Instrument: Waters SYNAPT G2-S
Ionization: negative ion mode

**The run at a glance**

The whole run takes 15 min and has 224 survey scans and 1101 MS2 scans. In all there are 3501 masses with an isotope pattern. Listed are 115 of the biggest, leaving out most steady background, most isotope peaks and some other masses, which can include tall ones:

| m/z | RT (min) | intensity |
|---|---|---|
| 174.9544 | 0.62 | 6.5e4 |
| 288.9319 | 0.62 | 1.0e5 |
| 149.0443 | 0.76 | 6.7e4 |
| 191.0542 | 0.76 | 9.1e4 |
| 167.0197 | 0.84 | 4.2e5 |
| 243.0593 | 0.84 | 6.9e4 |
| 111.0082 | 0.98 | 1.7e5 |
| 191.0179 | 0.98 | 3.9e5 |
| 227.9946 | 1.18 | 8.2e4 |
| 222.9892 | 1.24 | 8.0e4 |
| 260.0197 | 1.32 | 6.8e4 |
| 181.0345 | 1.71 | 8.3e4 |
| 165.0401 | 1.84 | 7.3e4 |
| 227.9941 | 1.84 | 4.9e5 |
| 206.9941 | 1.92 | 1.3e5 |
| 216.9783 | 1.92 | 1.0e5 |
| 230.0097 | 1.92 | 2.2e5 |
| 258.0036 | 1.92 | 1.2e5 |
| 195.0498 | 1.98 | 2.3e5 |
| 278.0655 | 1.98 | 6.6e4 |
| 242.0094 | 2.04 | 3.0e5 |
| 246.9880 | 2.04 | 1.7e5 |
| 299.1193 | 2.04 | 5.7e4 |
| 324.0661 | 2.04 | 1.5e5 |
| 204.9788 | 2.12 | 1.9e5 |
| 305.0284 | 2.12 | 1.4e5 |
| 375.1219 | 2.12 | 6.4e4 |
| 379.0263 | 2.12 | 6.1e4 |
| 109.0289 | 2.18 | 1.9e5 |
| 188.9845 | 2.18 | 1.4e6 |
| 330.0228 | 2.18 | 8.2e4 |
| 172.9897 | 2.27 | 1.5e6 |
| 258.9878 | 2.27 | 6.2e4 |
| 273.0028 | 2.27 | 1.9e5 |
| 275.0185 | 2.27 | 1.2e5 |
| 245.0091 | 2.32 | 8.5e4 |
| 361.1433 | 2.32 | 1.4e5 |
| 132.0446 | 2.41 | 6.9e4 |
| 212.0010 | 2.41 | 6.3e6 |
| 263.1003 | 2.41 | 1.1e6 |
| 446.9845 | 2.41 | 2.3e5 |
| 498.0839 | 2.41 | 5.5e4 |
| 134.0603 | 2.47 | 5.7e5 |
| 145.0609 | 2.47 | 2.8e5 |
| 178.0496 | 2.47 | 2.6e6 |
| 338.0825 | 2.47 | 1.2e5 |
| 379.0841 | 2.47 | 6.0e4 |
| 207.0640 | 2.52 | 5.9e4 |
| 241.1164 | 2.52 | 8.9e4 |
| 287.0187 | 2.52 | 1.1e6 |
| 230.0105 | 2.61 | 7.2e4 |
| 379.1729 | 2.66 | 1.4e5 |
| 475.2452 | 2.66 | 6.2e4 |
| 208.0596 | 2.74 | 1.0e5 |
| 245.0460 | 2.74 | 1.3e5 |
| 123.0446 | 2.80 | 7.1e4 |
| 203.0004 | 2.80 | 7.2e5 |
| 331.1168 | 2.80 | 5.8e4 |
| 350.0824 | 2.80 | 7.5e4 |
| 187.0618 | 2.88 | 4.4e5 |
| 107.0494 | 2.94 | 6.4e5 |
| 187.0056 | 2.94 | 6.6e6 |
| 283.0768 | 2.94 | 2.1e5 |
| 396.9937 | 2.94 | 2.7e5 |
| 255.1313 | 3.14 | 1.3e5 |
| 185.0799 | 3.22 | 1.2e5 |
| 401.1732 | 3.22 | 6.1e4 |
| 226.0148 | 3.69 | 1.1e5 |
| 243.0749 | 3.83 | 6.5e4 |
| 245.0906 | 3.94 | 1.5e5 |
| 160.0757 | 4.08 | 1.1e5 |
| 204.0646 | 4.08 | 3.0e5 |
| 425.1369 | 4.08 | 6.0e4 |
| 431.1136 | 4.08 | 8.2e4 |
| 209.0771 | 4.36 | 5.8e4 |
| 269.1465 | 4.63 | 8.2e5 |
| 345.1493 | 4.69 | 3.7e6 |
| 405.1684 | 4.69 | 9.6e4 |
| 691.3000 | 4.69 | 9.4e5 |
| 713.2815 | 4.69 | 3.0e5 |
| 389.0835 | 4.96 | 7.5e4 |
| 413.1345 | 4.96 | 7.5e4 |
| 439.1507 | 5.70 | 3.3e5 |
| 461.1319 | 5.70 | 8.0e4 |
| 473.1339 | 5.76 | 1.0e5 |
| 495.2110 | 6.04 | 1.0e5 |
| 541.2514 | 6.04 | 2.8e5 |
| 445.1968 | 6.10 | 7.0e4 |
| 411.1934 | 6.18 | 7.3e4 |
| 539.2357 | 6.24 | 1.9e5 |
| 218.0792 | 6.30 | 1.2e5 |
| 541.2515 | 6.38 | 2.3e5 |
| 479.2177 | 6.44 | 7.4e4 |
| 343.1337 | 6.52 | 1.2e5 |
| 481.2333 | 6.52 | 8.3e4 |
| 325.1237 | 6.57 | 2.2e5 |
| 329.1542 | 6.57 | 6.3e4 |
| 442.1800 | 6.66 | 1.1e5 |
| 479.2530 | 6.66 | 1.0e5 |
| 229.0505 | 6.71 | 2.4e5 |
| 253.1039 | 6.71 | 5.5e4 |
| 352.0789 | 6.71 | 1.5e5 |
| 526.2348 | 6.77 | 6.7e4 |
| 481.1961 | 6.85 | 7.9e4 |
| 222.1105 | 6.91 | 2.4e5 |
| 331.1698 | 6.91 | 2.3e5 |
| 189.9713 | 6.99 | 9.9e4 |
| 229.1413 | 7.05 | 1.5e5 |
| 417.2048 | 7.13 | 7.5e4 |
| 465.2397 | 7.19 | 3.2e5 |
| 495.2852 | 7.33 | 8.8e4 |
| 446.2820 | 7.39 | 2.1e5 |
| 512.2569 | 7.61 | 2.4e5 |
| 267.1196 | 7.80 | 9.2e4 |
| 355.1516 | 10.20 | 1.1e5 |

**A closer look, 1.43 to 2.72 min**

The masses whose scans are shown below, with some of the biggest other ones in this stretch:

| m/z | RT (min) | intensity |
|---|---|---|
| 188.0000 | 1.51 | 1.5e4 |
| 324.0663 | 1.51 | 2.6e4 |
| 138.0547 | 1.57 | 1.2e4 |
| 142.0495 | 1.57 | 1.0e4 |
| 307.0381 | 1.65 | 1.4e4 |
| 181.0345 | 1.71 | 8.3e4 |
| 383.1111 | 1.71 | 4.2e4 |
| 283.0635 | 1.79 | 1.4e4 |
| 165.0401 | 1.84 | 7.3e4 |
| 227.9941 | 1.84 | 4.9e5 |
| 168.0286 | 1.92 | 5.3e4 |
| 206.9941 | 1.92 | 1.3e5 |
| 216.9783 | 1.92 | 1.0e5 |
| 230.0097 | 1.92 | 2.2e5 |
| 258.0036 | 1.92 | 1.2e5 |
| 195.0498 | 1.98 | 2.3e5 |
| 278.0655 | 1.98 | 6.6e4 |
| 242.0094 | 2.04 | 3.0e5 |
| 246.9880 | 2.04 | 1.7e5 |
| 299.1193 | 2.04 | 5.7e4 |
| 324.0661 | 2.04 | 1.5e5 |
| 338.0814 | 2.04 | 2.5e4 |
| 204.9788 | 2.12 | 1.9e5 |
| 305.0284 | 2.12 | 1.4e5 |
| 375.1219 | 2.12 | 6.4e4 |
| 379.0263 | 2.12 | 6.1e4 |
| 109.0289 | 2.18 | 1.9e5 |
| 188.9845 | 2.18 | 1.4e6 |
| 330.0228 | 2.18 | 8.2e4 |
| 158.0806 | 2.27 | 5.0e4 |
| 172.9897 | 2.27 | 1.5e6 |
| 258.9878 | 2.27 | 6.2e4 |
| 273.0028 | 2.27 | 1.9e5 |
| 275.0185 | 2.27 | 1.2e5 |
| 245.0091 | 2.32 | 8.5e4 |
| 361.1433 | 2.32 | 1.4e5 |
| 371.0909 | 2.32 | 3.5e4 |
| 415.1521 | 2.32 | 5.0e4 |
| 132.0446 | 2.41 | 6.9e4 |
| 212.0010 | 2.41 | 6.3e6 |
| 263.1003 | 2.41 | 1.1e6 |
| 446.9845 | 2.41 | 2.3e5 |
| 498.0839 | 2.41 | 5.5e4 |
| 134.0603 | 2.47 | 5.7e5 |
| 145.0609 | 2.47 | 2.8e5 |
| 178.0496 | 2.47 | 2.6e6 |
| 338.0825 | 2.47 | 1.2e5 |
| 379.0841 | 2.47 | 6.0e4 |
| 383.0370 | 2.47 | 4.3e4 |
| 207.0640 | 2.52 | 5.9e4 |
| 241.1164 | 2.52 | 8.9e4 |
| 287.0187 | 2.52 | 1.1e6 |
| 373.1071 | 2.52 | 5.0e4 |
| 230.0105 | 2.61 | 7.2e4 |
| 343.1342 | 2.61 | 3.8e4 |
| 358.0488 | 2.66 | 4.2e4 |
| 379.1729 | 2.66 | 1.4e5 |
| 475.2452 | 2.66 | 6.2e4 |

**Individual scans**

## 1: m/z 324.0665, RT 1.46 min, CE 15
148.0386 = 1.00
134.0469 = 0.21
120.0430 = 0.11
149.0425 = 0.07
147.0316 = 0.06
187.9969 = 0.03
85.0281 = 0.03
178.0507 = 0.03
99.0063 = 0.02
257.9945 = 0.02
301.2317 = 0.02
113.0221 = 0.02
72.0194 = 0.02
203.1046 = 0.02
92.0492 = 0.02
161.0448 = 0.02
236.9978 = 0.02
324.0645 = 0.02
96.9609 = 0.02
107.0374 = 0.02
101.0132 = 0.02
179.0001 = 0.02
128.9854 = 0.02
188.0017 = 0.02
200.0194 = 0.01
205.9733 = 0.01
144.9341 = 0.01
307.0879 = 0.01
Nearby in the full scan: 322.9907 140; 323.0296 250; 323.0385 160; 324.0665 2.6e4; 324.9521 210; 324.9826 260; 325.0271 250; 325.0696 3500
Formula candidates: C13H14N3O5S- 0.49.

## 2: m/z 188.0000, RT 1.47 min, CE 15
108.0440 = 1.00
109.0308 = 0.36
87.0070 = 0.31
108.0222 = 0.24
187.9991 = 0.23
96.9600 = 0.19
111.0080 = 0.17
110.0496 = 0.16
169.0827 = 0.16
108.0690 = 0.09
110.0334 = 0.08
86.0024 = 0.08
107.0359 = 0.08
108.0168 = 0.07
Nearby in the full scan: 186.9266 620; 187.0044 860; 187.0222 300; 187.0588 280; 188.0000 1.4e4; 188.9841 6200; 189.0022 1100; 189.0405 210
Precursor loses SO3 to 108.0440.

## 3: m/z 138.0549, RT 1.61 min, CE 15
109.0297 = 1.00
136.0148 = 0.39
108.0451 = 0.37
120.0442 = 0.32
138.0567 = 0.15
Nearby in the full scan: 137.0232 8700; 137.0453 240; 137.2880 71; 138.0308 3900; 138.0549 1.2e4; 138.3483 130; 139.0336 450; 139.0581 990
C7H8NO2-; most likely C7H9NO2 as [M-H]-. No structure assigned. A better scan would help confirm this. Confidence 0.84.
Assigned peaks: m/z 108.0451 C6H6NO- (loss of CH2O) | m/z 109.0297 C6H5O2- (loss of CH3N) | m/z 120.0442 C7H6NO- (loss of H2O) | m/z 138.0567 C7H8NO2- (precursor)
Possible structures for C7H9NO2 [M-H]- (probability): 3,5-dimethyl-3H-pyridine-2,6-dione, CC1=CC(C)C(=O)NC1=O, p=0.07 | 2-[(1R)-1-hydroxyethyl]-3H-pyridin-4-one, CC(O)C1=NC=CC(=O)C1, p=0.04 | C1=CC2(C=CN1)OCCO2 (in silico), p=0.03 | something else, p=0.86

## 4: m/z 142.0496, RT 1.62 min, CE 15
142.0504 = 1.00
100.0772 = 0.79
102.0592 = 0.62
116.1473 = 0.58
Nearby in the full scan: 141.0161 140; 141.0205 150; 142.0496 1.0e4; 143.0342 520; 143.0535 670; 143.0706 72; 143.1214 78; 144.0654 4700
Best ion formula, uncertain: C6H8NO3-. A better scan would help confirm this. Some main peaks are unassigned, so the spectrum may be mixed.

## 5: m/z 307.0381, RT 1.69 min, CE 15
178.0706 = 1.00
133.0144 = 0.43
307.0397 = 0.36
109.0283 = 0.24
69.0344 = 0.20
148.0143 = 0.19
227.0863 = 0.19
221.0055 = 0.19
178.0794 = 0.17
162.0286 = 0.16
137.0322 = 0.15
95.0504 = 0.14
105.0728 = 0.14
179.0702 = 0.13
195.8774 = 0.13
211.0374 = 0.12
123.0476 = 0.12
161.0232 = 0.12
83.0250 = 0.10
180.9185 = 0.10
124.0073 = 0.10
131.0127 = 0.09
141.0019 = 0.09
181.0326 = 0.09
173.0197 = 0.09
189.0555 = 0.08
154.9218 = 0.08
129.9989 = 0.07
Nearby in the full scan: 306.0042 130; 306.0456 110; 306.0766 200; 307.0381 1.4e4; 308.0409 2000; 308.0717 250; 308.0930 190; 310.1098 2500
No confident match or formula.

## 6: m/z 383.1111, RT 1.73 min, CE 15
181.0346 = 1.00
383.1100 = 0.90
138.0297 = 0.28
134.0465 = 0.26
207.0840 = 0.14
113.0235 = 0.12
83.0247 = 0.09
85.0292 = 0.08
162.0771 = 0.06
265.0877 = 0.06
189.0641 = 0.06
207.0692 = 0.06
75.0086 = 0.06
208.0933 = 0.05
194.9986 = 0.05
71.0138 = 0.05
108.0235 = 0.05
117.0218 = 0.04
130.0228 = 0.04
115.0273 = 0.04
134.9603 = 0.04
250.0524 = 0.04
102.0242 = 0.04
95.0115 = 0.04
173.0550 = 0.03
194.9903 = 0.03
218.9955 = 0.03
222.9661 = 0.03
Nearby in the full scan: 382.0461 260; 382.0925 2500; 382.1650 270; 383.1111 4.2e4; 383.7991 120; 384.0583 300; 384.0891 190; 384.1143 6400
Not annotated.

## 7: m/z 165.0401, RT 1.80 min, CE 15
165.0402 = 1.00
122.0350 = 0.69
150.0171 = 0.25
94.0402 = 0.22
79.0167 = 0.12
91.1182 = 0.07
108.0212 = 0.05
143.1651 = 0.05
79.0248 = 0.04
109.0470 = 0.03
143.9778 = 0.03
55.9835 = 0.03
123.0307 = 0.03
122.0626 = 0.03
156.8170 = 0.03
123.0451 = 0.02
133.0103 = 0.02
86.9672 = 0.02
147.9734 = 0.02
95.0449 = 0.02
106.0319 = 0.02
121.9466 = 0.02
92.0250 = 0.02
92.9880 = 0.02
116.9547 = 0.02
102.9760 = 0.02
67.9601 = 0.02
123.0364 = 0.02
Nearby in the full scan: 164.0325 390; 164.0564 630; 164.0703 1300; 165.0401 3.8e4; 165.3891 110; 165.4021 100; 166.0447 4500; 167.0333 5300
Precursor loses HNCO to 122.0350. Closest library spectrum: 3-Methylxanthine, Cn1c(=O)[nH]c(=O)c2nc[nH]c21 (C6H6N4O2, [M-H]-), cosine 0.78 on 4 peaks; too weak to name it.

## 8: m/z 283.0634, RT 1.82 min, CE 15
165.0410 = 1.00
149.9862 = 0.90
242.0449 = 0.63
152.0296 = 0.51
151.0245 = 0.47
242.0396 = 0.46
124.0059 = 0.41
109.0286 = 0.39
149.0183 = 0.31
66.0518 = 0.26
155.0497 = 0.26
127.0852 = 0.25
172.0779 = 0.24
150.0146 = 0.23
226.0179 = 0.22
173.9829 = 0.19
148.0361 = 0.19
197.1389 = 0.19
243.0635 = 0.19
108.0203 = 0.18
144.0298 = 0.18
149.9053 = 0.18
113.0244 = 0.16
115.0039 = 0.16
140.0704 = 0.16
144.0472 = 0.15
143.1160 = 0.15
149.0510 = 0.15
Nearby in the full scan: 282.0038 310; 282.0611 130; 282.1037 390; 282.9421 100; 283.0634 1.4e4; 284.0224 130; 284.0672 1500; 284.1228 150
Unknown.

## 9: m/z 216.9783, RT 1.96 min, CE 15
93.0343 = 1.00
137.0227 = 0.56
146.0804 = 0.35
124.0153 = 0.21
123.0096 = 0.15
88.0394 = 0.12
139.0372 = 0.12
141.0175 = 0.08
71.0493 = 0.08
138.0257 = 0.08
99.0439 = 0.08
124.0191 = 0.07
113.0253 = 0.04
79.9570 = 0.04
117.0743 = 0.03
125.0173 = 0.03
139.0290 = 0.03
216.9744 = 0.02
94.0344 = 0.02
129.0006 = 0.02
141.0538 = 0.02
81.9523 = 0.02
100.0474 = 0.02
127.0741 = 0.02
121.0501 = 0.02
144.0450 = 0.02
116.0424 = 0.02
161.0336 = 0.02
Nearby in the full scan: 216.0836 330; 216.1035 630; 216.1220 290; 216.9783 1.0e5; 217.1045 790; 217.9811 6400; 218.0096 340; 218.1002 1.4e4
Precursor loses SO3 to 137.0227.

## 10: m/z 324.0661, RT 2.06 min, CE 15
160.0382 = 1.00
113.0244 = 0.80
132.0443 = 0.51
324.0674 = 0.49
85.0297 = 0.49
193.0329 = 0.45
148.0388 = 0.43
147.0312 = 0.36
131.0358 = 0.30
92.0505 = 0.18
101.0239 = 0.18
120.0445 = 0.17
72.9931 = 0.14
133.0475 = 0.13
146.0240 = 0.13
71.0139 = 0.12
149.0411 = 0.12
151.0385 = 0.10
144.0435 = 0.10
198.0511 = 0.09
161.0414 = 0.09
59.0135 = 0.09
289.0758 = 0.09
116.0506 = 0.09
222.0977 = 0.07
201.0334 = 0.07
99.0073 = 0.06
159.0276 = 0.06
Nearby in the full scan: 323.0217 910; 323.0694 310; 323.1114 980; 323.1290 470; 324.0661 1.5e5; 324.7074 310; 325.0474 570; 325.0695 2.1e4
Formula candidates: C13H14N3O5S- 0.64. If right, neutral C13H15N3O5S, [M-H]-. If C13H14N3O5S-: assigned product ions: 201.0334 C7H9N2O3S-, 198.0511 C7H8N3O4-, 193.0329 C10H9O2S-, 159.0276 C10H7S-, 147.0312 C5H7O5-, 132.0443 C8H6NO-, 131.0358 C5H7O4-, 120.0445 C7H6NO-, 116.0506 C8H6N-, 113.0244 C5H5O3-, 101.0239 C4H5O3-, 92.0505 C6H6N-, 85.0297 C4H5O2-, 72.9931 C2HO3-, 71.0139 C3H3O2-, 59.0135 C2H3O2-.

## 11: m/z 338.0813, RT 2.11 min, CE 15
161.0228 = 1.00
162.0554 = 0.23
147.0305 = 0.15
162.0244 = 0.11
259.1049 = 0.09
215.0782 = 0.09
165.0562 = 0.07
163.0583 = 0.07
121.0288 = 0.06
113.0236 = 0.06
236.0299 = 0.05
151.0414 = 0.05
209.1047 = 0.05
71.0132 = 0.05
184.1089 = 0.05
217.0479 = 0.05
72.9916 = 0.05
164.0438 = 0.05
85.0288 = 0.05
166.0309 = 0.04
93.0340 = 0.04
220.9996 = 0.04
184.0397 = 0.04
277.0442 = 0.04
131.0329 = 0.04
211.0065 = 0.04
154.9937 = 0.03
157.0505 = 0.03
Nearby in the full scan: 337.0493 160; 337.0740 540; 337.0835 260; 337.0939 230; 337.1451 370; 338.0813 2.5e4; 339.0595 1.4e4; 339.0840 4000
Formula candidates: C14H16N3O5S- 0.79. If right, neutral C14H17N3O5S, [M-H]-. If C14H16N3O5S-: fragment formulas: 165.0562 C9H9O3-, 162.0554 C9H8NO2-, 151.0414 C8H7O3-, 147.0305 C5H7O5-, 121.0288 C7H5O2-, 113.0236 C5H5O3-, 93.0340 C6H5O-, 85.0288 C4H5O2-, 71.0132 C3H3O2-.

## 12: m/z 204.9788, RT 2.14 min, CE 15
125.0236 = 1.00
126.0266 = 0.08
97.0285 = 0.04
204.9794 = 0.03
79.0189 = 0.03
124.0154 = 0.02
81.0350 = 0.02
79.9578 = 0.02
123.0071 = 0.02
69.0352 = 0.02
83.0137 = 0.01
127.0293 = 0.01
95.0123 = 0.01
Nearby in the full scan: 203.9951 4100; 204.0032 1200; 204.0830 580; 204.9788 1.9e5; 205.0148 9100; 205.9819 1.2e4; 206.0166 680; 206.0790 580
C6H5O6S-; most likely C6H6O6S as [M-H]-. No structure assigned. Confidence 0.99. Likely class: Organic sulfuric acids and derivatives.
Assigned peaks: m/z 125.0236 C6H5O3- (loss of SO3) | m/z 204.9794 C6H5O6S- (precursor)
Possible structures for C6H6O6S [M-H]- (probability): Pyrogallol-2-O-sulfate, O=S(=O)(O)Oc1c(O)cccc1O, p=0.06 | 4-hydroxycatechol sulfate, O=S(=O)(O)Oc1cc(O)ccc1O, p=0.06 | Pyrogallol-1-O-sulphate, O=S(=O)(O)Oc1cccc(O)c1O, p=0.04 | (3,4-dihydroxyphenyl) hydrogen sulfate, O=S(=O)(O)Oc1ccc(O)c(O)c1 (in silico), p=0.04 | something else, p=0.80

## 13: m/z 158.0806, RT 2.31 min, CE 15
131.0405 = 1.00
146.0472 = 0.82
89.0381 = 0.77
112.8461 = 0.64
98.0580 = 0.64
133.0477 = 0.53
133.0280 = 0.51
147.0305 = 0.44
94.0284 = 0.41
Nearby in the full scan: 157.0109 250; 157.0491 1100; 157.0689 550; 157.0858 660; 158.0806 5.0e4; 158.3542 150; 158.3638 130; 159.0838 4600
Best ion formula, uncertain: C7H12NO3-. A better scan would help confirm this. Some main peaks are unassigned, so the spectrum may be mixed.

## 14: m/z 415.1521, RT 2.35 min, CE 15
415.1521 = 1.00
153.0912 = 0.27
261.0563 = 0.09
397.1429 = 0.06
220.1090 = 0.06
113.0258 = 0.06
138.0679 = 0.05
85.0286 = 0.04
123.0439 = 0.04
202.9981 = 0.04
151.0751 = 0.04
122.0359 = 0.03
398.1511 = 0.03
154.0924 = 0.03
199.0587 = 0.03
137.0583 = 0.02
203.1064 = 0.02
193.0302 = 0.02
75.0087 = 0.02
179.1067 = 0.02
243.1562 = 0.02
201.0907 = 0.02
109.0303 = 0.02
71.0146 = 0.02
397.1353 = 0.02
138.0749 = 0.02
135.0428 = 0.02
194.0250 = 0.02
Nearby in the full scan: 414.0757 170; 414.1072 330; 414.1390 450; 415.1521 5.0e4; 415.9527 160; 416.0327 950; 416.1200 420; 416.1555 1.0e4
Precursor loses H2O to 397.1429.

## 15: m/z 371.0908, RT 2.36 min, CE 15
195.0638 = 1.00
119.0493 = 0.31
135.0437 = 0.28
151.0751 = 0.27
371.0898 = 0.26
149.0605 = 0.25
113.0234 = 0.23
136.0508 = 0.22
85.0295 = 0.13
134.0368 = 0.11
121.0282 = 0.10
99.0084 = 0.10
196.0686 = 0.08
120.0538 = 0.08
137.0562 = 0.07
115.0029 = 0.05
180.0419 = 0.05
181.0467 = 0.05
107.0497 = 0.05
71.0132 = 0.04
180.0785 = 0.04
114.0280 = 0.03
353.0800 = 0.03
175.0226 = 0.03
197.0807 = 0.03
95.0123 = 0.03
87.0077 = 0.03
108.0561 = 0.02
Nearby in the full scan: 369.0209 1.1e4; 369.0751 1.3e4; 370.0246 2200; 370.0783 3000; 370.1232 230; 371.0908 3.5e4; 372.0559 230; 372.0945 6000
No annotation.

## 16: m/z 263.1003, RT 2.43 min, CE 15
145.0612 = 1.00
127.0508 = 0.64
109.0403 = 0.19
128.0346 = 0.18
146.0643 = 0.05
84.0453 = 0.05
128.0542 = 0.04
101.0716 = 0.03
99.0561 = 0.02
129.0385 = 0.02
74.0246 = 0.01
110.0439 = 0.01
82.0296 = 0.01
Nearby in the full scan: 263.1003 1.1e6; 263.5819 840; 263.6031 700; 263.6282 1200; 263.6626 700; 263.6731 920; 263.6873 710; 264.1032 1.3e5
C11H16N2NaO4-; most likely C11H18N2O4 as [M+Na-2H]-. No structure assigned. Confidence 0.92. Likely class: Carboxylic acids and derivatives. This ion alone may not settle the call.
Assigned peaks: m/z 84.0453 C4H6NO- (loss of C7H10NNaO3) | m/z 109.0403 C5H5N2O- (loss of C6H11NaO3) | m/z 127.0508 C5H7N2O2- (loss of C6H9NaO2) | m/z 128.0346 C5H6NO3- (loss of C6H10NNaO) | m/z 145.0612 C5H9N2O3- (loss of C6H7NaO)

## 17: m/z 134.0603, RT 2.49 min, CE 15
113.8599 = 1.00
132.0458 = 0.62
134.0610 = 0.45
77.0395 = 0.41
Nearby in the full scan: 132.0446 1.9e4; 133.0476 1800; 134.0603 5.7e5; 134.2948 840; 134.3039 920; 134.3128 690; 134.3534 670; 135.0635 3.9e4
Best ion formula, uncertain: C8H8NO-. Possibly formed in the source.

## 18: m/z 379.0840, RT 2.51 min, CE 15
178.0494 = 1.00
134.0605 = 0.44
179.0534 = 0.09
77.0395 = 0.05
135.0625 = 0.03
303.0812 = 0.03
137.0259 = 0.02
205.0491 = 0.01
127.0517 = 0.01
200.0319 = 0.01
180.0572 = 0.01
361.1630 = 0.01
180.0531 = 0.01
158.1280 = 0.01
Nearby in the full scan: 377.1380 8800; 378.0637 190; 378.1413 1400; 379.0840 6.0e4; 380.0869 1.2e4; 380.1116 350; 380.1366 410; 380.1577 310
Unassigned.

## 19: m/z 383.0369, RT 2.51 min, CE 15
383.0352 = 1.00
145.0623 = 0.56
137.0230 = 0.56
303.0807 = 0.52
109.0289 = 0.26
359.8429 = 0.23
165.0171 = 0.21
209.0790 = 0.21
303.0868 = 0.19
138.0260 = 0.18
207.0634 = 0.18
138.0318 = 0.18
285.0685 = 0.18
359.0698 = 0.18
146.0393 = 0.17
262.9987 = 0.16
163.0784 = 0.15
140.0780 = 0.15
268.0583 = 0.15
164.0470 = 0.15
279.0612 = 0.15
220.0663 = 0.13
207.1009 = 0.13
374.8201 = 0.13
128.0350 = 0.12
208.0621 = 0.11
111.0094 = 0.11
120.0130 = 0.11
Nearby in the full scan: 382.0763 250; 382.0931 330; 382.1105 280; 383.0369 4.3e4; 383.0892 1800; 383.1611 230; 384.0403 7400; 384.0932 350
Precursor loses SO3 to 303.0807.

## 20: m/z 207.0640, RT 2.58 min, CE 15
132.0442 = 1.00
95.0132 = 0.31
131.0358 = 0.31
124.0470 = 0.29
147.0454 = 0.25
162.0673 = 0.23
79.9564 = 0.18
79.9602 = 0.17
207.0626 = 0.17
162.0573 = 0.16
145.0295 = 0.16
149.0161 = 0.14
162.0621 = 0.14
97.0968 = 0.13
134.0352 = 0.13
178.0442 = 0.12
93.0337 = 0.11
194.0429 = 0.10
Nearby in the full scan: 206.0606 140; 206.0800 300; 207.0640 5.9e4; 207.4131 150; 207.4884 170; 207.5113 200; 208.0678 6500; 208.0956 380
Unassigned.

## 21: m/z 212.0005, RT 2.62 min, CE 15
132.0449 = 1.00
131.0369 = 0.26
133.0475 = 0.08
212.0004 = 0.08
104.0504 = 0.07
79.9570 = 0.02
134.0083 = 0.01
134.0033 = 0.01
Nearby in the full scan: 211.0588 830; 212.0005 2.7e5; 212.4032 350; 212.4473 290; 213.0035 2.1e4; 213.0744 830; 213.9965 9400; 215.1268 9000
[M-H]- of C8H7NO4S; best candidate, uncertain: Indoxyl sulfate, O=S(=O)(O)Oc1c[nH]c2ccccc12. Confidence 0.56.
Assigned peaks: m/z 104.0504 C7H6N- (loss of CO4S) | m/z 132.0449 C8H6NO- (loss of SO3) | m/z 212.0004 C8H6NO4S- (precursor)
Possible structures for C8H7NO4S [M-H]- (probability): Indoxyl sulfate, O=S(=O)(O)Oc1c[nH]c2ccccc12, p=0.56 | something else, p=0.44

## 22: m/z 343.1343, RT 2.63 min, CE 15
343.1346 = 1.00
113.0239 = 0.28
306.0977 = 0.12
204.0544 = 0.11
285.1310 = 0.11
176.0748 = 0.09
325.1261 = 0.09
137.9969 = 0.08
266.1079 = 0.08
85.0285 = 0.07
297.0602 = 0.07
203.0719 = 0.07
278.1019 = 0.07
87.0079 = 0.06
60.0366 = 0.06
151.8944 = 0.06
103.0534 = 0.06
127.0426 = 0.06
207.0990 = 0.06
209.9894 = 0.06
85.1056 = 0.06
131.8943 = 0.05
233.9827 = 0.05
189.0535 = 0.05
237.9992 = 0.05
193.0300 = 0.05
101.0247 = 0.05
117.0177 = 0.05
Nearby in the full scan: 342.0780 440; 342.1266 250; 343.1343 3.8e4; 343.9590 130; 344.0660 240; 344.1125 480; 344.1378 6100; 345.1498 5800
Precursor loses H2O to 325.1261.

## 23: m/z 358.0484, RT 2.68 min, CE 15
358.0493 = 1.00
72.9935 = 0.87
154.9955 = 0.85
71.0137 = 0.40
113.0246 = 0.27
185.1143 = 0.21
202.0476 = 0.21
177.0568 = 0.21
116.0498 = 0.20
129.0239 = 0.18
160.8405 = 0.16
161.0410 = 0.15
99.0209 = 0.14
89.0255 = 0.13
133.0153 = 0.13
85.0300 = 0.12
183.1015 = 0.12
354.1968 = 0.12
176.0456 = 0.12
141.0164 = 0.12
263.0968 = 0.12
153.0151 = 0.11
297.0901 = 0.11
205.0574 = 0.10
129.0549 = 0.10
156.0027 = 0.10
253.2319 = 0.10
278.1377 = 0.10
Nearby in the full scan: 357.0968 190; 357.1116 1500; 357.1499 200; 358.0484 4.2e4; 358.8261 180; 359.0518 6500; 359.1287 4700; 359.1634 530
Unassigned.

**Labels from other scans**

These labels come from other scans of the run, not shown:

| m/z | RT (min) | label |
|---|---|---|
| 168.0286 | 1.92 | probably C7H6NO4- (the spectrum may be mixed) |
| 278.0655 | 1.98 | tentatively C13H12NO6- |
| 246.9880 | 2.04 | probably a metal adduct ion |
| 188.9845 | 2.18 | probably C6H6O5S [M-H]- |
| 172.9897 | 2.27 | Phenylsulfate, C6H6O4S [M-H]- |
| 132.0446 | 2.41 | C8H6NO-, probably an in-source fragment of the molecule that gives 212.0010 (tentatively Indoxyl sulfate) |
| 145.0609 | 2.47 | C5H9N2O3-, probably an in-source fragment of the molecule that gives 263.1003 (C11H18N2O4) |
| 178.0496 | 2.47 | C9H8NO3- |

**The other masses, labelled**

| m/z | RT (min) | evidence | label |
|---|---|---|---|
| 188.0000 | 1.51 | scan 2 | unknown |
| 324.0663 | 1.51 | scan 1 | unknown |
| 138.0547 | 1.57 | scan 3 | probably C7H9NO2 [M-H]- |
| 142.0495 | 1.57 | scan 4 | tentatively C6H8NO3- (the spectrum may be mixed) |
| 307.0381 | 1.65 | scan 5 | unknown |
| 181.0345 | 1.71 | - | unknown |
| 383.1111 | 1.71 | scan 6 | unknown |
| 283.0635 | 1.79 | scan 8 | unknown |
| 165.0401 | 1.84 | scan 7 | unknown |
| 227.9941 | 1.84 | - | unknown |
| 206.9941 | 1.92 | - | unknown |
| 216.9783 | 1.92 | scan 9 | unknown |
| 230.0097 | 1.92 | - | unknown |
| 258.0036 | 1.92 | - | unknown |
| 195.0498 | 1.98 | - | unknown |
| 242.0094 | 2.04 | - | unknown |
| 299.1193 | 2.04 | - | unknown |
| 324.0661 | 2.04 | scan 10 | unknown |
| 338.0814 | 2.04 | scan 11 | unknown |
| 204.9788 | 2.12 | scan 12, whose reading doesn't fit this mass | unknown |
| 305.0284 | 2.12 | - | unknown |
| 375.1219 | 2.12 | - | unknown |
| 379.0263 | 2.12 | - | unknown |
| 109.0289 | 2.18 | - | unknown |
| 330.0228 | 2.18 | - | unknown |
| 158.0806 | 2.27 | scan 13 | tentatively C7H12NO3- (the spectrum may be mixed) |
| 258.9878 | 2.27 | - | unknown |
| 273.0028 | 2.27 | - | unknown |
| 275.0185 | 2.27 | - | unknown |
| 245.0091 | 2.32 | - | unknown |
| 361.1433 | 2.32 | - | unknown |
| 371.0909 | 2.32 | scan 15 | unknown |
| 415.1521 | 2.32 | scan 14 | unknown |
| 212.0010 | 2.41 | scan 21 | tentatively Indoxyl sulfate, C8H7NO4S [M-H]- |
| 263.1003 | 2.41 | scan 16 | probably C11H18N2O4 [M+Na-2H]- |
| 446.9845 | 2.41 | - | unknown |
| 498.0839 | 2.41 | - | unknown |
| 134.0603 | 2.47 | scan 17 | tentatively C8H8NO- |
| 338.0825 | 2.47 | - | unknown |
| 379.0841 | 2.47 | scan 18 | unknown |
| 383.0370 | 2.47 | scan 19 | unknown |
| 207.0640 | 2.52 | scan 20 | unknown |
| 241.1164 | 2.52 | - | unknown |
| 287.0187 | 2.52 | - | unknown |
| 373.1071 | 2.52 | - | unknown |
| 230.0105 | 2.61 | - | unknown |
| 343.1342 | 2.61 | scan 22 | unknown |
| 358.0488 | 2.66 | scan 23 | unknown |
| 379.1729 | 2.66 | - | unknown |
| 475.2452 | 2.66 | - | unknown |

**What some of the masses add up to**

- At 2.41 min, 2 masses probably come from one molecule, tentatively Indoxyl sulfate (C8H7NO4S): 212.0010 [M-H]- and 132.0446 fragment.
- At 2.41 min, 2 masses probably come from one molecule, C11H18N2O4: 263.1003 [M+Na-2H]- and 145.0609 fragment.